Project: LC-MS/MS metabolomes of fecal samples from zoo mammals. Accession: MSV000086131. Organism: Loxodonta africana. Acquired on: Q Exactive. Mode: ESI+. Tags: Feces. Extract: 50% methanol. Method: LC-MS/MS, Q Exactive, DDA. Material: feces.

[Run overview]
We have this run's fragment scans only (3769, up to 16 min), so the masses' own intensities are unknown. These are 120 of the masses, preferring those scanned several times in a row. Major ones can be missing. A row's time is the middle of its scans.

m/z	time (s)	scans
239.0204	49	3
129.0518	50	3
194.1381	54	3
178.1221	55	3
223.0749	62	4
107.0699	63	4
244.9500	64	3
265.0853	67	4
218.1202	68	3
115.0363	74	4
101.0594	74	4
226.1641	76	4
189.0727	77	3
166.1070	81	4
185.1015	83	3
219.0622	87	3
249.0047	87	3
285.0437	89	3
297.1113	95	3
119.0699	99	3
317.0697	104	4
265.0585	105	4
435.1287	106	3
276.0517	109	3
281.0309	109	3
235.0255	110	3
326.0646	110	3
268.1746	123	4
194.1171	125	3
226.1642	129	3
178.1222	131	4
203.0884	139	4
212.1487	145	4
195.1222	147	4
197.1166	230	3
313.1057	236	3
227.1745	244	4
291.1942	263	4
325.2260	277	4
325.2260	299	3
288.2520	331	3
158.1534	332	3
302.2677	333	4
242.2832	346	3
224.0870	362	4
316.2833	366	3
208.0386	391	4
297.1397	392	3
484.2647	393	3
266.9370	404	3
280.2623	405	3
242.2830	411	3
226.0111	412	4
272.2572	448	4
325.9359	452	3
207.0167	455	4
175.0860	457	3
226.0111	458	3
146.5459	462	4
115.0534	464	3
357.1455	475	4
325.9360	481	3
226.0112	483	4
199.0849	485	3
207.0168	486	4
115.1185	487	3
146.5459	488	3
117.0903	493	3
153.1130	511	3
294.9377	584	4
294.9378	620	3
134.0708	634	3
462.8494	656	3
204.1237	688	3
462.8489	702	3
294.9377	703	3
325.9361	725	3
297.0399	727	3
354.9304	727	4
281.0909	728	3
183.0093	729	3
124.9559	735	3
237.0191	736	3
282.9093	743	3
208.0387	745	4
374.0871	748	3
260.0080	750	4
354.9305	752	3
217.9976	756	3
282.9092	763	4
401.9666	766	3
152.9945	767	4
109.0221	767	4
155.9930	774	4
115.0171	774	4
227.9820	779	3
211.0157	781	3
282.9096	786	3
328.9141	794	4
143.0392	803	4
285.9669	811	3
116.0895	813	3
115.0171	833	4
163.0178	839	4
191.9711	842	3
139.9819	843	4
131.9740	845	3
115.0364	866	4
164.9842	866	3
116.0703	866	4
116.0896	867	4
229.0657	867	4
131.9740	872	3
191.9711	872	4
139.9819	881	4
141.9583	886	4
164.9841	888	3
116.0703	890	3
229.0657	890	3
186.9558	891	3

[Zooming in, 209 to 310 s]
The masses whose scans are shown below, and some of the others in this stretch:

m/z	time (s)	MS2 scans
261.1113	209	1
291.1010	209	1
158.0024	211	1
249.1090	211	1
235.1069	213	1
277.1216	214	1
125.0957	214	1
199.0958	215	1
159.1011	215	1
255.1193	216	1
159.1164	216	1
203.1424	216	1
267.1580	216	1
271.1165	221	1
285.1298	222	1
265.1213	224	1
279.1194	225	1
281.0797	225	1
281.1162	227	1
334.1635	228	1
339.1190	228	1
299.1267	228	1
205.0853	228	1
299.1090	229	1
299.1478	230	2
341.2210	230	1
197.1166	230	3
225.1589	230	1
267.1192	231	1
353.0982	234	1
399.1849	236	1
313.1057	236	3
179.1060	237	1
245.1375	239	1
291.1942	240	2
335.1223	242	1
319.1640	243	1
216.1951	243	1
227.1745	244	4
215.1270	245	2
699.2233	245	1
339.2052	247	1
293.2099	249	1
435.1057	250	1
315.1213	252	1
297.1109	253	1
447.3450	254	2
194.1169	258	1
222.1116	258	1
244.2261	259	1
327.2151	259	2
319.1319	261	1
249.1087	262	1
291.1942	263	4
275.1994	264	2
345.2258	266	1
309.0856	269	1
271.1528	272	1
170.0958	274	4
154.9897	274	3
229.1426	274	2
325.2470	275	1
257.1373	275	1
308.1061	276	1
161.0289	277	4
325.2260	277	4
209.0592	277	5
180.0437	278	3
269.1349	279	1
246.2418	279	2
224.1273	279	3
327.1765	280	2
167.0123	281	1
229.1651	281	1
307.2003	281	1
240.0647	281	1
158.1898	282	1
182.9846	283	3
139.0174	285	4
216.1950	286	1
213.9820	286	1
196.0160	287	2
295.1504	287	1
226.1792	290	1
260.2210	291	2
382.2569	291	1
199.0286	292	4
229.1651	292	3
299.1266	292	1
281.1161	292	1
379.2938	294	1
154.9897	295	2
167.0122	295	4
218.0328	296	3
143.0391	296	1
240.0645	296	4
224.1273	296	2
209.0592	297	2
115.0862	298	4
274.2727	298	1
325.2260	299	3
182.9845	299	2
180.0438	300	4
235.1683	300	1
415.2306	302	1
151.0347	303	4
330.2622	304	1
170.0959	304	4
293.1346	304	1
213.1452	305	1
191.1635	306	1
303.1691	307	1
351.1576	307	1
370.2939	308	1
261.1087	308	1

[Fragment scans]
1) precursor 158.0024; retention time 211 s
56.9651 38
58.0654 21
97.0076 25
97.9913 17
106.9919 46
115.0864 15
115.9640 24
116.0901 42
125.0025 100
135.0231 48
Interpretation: Reads as calcium adduct ion (CaC6H4N3+).

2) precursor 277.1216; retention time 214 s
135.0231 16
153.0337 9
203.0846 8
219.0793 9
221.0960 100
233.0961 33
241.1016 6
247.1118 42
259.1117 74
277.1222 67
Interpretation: Tentative composition C19H17O2+.

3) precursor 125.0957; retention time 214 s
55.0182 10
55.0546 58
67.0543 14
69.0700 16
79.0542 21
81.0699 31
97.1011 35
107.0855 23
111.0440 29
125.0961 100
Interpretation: Assigned product ions: 107.0855 C8H11+, 97.1011 C7H13+, 81.0699 C6H9+, 79.0542 C6H7+, 69.0700 C5H9+, 55.0546 C4H7+. The ion is C8H13O+.

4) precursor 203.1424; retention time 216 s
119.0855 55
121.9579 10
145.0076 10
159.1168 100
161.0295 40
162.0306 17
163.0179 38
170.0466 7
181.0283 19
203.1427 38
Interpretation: The ion is C14H19O+.

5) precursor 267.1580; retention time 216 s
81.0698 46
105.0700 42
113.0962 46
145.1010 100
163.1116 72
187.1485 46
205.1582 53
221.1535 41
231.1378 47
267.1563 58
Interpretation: The ion is C15H23O4+.

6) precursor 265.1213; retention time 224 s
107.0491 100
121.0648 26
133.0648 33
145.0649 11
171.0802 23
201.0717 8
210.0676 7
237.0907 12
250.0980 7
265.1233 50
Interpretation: The ion is C18H17O2+.
Structure candidates, most likely first: 5,6,11,12-tetrahydrochrysene-2,8-diol, Oc1ccc2c(c1)CCC1=C2CCc2cc(O)ccc21 as [M+H]+ 0.06 | 3'-methyl-2,2'-spirobi[1,3-dihydroindene]-1',5,5'-triol, CC1c2cc(O)ccc2C(O)C12Cc1ccc(O)cc1C2 as [M+H-H2O]+ 0.04 | something else 0.90

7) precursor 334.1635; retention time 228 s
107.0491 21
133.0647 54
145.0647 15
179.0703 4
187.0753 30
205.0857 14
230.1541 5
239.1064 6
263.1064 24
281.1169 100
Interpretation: The ion is C18H24NO5+.

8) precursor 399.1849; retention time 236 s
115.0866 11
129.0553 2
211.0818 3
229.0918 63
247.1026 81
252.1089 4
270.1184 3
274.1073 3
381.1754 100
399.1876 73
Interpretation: Precursor loses H2O to 381.1754. Fragments with one fitting formula: 115.0866 C5H11N2O+.

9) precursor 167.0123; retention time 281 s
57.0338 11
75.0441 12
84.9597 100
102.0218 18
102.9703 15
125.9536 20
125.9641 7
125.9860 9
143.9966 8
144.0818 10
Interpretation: Reads as calcium adduct ion (CaC5H7N2O2+).

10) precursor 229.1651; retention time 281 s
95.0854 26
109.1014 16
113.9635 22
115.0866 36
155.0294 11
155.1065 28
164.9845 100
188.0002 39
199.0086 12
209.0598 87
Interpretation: The ion is C10H21N4O2+. This scan alone may not settle the call. Much of the strong signal is not assigned to this ion.

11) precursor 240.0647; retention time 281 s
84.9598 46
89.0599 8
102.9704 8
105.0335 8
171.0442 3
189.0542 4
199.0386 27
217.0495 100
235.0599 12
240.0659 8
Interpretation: Reads as calcium adduct ion (CaC8H14N3O3+).

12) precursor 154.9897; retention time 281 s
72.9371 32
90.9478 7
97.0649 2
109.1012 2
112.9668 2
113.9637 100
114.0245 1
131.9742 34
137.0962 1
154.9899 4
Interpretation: Reads as inorganic or metal-containing ion.

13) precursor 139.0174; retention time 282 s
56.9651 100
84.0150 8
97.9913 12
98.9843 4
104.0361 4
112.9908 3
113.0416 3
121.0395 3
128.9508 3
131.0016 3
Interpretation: Reads as calcium adduct ion (CaC4H7N2O+).

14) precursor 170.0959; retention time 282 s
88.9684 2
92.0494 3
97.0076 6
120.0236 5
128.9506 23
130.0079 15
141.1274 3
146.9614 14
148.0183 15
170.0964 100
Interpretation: Precursor loses C6H6 to 92.0494. Tentative composition C12H12N+.

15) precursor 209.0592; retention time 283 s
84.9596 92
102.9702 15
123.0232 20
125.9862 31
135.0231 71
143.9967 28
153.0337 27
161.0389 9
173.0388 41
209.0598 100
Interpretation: Reads as calcium adduct ion (CaC8H13N2O2+). This scan alone may not settle the call.

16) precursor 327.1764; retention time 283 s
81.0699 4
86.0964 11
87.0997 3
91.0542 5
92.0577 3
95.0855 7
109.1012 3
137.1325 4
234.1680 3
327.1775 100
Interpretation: Fragments with one fitting formula: 137.1325 C10H17+, 95.0855 C7H11+, 91.0542 C7H7+, 86.0964 C5H12N+, 81.0699 C6H9+.

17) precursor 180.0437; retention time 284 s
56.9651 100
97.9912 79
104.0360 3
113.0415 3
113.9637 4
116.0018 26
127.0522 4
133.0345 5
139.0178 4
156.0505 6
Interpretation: Reads as calcium adduct ion (CaC6H10N3O+).

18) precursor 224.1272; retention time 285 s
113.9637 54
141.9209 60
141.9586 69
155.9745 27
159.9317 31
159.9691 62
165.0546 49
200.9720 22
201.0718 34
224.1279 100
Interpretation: Precursor loses C3H9N to 165.0546. Tentative composition C12H18NO3+. This spectrum alone may not be enough to confirm it. Much of the strong signal is not assigned to this ion.

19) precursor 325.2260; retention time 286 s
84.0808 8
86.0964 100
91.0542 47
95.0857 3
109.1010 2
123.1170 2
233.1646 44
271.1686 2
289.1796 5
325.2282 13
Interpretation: [M]+ of C21H29N2O, probably Denatonium, CC[N+](CC)(CC(=O)Nc1c(C)cccc1C)Cc1ccccc1. Likely class: Carboxylic acids and derivatives.
Structure candidates for C21H29N2O [M]+, most likely first: Denatonium, CC[N+](CC)(CC(=O)Nc1c(C)cccc1C)Cc1ccccc1 0.89 | something else 0.11

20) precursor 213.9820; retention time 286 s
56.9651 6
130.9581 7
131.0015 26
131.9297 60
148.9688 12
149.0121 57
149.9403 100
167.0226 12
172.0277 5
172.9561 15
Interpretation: Reads as inorganic or metal-containing ion.

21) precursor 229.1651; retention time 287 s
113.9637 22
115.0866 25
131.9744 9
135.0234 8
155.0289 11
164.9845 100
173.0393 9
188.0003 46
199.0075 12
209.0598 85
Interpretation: The ion is C10H21N4O2+. This scan alone may not settle the call. Much of the strong signal is not assigned to this ion.

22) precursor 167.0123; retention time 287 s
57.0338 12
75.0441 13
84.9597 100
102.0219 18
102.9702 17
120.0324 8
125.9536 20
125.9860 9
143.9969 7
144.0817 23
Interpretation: Reads as calcium adduct ion (CaC5H7N2O2+).

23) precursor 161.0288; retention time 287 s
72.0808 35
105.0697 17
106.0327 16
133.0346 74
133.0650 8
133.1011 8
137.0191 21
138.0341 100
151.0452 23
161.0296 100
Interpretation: Reads as magnesium adduct ion (MgC4H9O5+).

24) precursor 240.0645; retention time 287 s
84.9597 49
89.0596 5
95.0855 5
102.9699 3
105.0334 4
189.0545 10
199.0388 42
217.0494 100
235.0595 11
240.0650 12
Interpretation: Reads as calcium adduct ion (CaC8H14N3O3+).

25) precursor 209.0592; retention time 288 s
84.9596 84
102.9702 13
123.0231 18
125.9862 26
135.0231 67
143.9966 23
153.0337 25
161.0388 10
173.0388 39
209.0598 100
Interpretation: Reads as calcium adduct ion (CaC8H13N2O2+). This scan alone may not settle the call.

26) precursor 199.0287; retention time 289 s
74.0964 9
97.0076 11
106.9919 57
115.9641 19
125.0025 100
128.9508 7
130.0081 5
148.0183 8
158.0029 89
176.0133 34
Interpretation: Reads as inorganic or metal-containing ion. This scan alone may not settle the call.

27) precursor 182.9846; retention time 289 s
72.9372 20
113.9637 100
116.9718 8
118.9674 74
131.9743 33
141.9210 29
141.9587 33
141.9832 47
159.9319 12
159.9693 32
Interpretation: Reads as inorganic or metal-containing ion.

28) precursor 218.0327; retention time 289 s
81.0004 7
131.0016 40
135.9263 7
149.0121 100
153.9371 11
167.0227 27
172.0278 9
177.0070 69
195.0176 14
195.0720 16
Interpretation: Reads as metal adduct ion.

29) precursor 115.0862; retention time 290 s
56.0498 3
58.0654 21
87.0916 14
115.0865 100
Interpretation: Precursor loses CO to 87.0916. Assigned ions: 87.0916 C4H11N2+, 58.0654 C3H8N+, 56.0498 C3H6N+. [M+H]+ of C5H10N2O; best candidate, uncertain: 1,3-Dimethyl-2-imidazolidinone, CN1CCN(C)C1=O.
Structure candidates for C5H10N2O [M+H]+, most likely first: 1,3-Dimethyl-2-imidazolidinone, CN1CCN(C)C1=O 0.68 | 1-methylpiperazin-2-one, CN1CCNCC1=O 0.07 | something else 0.25

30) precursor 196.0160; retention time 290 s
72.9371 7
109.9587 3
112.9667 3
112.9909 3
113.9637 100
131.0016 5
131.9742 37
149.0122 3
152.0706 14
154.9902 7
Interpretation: Reads as iron adduct ion (FeC6H10N3O+).

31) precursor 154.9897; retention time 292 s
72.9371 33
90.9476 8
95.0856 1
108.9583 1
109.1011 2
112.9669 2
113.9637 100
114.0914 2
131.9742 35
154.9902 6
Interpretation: Reads as inorganic or metal-containing ion.

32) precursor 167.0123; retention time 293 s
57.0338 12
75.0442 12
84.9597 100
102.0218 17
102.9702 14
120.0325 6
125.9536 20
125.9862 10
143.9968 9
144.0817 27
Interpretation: Reads as calcium adduct ion (CaC5H7N2O2+).

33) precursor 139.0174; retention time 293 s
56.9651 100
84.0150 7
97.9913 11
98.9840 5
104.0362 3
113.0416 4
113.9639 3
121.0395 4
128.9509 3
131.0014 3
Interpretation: Reads as calcium adduct ion (CaC4H7N2O+).

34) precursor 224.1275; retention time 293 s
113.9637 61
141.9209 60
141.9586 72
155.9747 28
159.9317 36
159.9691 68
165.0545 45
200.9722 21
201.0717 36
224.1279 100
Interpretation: Precursor loses C3H9N to 165.0545. Tentative composition C12H18NO3+. This spectrum alone may not be enough to confirm it. Much of the strong signal is not assigned to this ion.

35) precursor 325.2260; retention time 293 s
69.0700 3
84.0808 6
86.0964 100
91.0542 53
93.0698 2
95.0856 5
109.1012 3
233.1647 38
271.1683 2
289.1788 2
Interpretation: Fragments: 233.1647 C14H21N2O+, 91.0542 C7H7+, 86.0964 C5H12N+, 84.0808 C5H10N+. [M]+ of C21H29N2O, probably Denatonium, CC[N+](CC)(CC(=O)Nc1c(C)cccc1C)Cc1ccccc1.
Structure candidates for C21H29N2O [M]+, most likely first: Denatonium, CC[N+](CC)(CC(=O)Nc1c(C)cccc1C)Cc1ccccc1 0.89 | something else 0.11

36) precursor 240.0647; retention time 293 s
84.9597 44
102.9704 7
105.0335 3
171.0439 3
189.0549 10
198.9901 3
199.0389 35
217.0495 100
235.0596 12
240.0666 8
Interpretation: Reads as calcium adduct ion (CaC8H14N3O3+).

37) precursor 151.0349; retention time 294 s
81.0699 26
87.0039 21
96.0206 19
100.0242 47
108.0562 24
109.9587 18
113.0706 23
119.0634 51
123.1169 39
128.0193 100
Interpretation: No annotation.

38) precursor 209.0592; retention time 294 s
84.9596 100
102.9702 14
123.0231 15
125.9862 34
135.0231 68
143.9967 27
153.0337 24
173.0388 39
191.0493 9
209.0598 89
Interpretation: Reads as calcium adduct ion (CaC8H13N2O2+). This scan alone may not settle the call.

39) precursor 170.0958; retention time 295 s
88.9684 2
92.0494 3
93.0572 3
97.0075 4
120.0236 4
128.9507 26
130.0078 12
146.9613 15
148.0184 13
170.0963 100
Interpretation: Precursor loses C6H6 to 92.0494. Tentative composition C12H12N+.

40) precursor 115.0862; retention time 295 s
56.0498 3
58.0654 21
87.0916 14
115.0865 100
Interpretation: Precursor loses CO to 87.0916. Assigned ions: 87.0916 C4H11N2+, 58.0654 C3H8N+, 56.0498 C3H6N+. [M+H]+ of C5H10N2O; best candidate, uncertain: 1,3-Dimethyl-2-imidazolidinone, CN1CCN(C)C1=O.
Structure candidates for C5H10N2O [M+H]+, most likely first: 1,3-Dimethyl-2-imidazolidinone, CN1CCN(C)C1=O 0.68 | 1-methylpiperazin-2-one, CN1CCNCC1=O 0.07 | something else 0.25

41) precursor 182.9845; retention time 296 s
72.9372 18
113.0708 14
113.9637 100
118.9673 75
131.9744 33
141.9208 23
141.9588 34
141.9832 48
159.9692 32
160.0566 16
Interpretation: Reads as inorganic or metal-containing ion.

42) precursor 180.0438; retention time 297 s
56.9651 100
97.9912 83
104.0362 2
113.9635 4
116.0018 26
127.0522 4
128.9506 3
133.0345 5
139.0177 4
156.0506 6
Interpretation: Reads as calcium adduct ion (CaC6H10N3O+).

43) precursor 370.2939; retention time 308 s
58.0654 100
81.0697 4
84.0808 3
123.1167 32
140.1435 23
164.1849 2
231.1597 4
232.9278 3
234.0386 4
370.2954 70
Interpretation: The ion is C21H40NO4+. Likely class: Fatty Acyls.

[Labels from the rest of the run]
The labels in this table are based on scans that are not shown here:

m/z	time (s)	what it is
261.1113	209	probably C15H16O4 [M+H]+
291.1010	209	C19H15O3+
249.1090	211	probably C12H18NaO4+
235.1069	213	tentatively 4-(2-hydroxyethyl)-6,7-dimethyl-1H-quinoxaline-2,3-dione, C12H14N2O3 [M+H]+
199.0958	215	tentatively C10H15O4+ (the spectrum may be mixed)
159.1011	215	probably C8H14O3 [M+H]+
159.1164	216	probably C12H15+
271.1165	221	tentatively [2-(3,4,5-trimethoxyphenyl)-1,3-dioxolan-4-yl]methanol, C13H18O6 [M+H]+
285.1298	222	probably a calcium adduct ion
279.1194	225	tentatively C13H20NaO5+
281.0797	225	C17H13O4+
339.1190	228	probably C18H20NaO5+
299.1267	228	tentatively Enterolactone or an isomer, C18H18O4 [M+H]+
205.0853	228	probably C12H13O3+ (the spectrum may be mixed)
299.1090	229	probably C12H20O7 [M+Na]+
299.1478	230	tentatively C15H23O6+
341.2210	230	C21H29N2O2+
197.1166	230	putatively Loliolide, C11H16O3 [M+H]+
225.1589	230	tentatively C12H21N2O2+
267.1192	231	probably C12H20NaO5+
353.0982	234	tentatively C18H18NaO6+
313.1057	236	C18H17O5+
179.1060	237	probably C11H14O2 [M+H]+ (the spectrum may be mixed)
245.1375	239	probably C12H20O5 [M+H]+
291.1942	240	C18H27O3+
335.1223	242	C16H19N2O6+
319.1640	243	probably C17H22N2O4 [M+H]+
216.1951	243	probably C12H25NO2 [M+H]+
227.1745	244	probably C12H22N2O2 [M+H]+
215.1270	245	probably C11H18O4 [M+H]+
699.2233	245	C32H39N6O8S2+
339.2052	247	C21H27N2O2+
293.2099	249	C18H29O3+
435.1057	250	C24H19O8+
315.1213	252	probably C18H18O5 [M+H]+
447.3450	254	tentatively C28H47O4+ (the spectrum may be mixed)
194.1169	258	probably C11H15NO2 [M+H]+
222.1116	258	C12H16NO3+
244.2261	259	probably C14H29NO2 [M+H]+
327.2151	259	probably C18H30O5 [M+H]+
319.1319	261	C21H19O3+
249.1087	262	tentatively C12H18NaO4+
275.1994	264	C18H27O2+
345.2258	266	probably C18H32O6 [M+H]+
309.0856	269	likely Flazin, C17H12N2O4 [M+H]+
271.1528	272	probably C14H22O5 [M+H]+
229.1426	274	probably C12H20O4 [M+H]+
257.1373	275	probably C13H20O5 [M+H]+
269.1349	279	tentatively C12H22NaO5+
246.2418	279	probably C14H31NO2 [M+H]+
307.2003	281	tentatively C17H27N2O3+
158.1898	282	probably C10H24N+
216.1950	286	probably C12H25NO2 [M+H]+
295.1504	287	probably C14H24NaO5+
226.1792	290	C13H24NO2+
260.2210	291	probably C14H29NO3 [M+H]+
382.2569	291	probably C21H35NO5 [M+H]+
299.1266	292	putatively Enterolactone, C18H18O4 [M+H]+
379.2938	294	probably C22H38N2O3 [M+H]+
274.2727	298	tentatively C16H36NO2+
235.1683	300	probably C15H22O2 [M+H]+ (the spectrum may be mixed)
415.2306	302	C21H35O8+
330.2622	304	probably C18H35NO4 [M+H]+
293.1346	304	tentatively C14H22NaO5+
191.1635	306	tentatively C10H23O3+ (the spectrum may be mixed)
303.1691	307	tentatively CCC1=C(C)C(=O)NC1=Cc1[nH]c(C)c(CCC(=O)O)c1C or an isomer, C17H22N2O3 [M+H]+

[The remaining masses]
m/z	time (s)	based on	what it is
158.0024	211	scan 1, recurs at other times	probably a calcium adduct ion (perhaps background, or a peak's tail)
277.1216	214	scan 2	tentatively C19H17O2+
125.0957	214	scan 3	C8H13O+
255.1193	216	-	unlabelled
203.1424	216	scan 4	C14H19O+
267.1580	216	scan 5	C15H23O4+
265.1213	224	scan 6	C18H17O2+
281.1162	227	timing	probably [M+H-H2O]+ of the molecule that gives 299.1267 (tentatively Enterolactone or an isomer)
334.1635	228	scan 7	C18H24NO5+
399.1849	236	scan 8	unlabelled
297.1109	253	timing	probably [M+H-H2O]+ of the molecule that gives 315.1213 (C18H18O5)
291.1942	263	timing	probably [M+H-2H2O]+ of the molecule that gives 327.2151 (C18H30O5)
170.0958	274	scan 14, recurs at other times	tentatively C12H12N+ (perhaps background, or a peak's tail)
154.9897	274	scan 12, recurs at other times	probably an inorganic or metal-containing ion (perhaps background, or a peak's tail)
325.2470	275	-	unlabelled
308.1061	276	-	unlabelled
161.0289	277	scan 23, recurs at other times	probably a magnesium adduct ion (perhaps background, or a peak's tail)
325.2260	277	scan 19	likely Denatonium, C21H29N2O [M]+, usually a lab contaminant
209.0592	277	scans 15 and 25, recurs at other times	probably a calcium adduct ion (perhaps background, or a peak's tail)
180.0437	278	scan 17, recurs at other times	probably a calcium adduct ion (perhaps background, or a peak's tail)
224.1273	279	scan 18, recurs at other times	tentatively C12H18NO3+ (the spectrum may be mixed) (perhaps background, or a peak's tail)
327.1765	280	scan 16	unlabelled
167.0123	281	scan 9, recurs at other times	probably a calcium adduct ion (perhaps background, or a peak's tail)
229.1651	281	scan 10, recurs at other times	probably C10H21N4O2+ (the spectrum may be mixed) (perhaps background, or a peak's tail)
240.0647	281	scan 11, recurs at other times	probably a calcium adduct ion (perhaps background, or a peak's tail)
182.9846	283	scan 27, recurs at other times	probably an inorganic or metal-containing ion (perhaps background, or a peak's tail)
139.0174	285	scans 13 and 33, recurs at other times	probably a calcium adduct ion (perhaps background, or a peak's tail)
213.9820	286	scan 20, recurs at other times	probably an inorganic or metal-containing ion (perhaps background, or a peak's tail)
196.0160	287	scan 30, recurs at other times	probably an iron adduct ion (perhaps background, or a peak's tail)
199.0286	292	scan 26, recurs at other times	probably an inorganic or metal-containing ion (perhaps background, or a peak's tail)
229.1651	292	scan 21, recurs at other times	probably C10H21N4O2+ (the spectrum may be mixed) (perhaps background, or a peak's tail)
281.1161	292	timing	probably [M+H-H2O]+ of the molecule that gives 299.1266 (putatively Enterolactone)
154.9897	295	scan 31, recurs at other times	probably an inorganic or metal-containing ion (perhaps background, or a peak's tail)
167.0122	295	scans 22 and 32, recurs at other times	probably a calcium adduct ion (perhaps background, or a peak's tail)
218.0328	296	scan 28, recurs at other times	probably a metal adduct ion (perhaps background, or a peak's tail)
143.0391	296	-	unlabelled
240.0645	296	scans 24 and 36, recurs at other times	probably a calcium adduct ion (perhaps background, or a peak's tail)
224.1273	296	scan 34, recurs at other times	tentatively C12H18NO3+ (the spectrum may be mixed) (perhaps background, or a peak's tail)
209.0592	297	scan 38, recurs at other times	probably a calcium adduct ion (perhaps background, or a peak's tail)
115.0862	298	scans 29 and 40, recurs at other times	tentatively 1,3-Dimethyl-2-imidazolidinone, C5H10N2O [M+H]+ (perhaps background, or a peak's tail)
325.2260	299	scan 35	likely Denatonium, C21H29N2O [M]+, usually a lab contaminant
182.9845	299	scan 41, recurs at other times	probably an inorganic or metal-containing ion (perhaps background, or a peak's tail)
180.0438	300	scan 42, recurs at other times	probably a calcium adduct ion (perhaps background, or a peak's tail)
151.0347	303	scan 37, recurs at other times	unlabelled (perhaps background, or a peak's tail)
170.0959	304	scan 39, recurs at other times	tentatively C12H12N+ (perhaps background, or a peak's tail)
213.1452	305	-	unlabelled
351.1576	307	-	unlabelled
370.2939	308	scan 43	C21H40NO4+
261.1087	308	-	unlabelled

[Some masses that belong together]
- At 228 s, 2 masses probably come from one molecule, tentatively Enterolactone or an isomer (C18H18O4): 299.1267 [M+H]+ and 281.1162 [M+H-H2O]+.
- At 252 s, 2 masses probably come from one molecule, C18H18O5: 315.1213 [M+H]+ and 297.1109 [M+H-H2O]+.
- At 259 s, 2 masses probably come from one molecule, C18H30O5: 327.2151 [M+H]+ and 291.1942 [M+H-2H2O]+.
- At 292 s, 2 masses probably come from one molecule, putatively Enterolactone (C18H18O4): 299.1266 [M+H]+ and 281.1161 [M+H-H2O]+.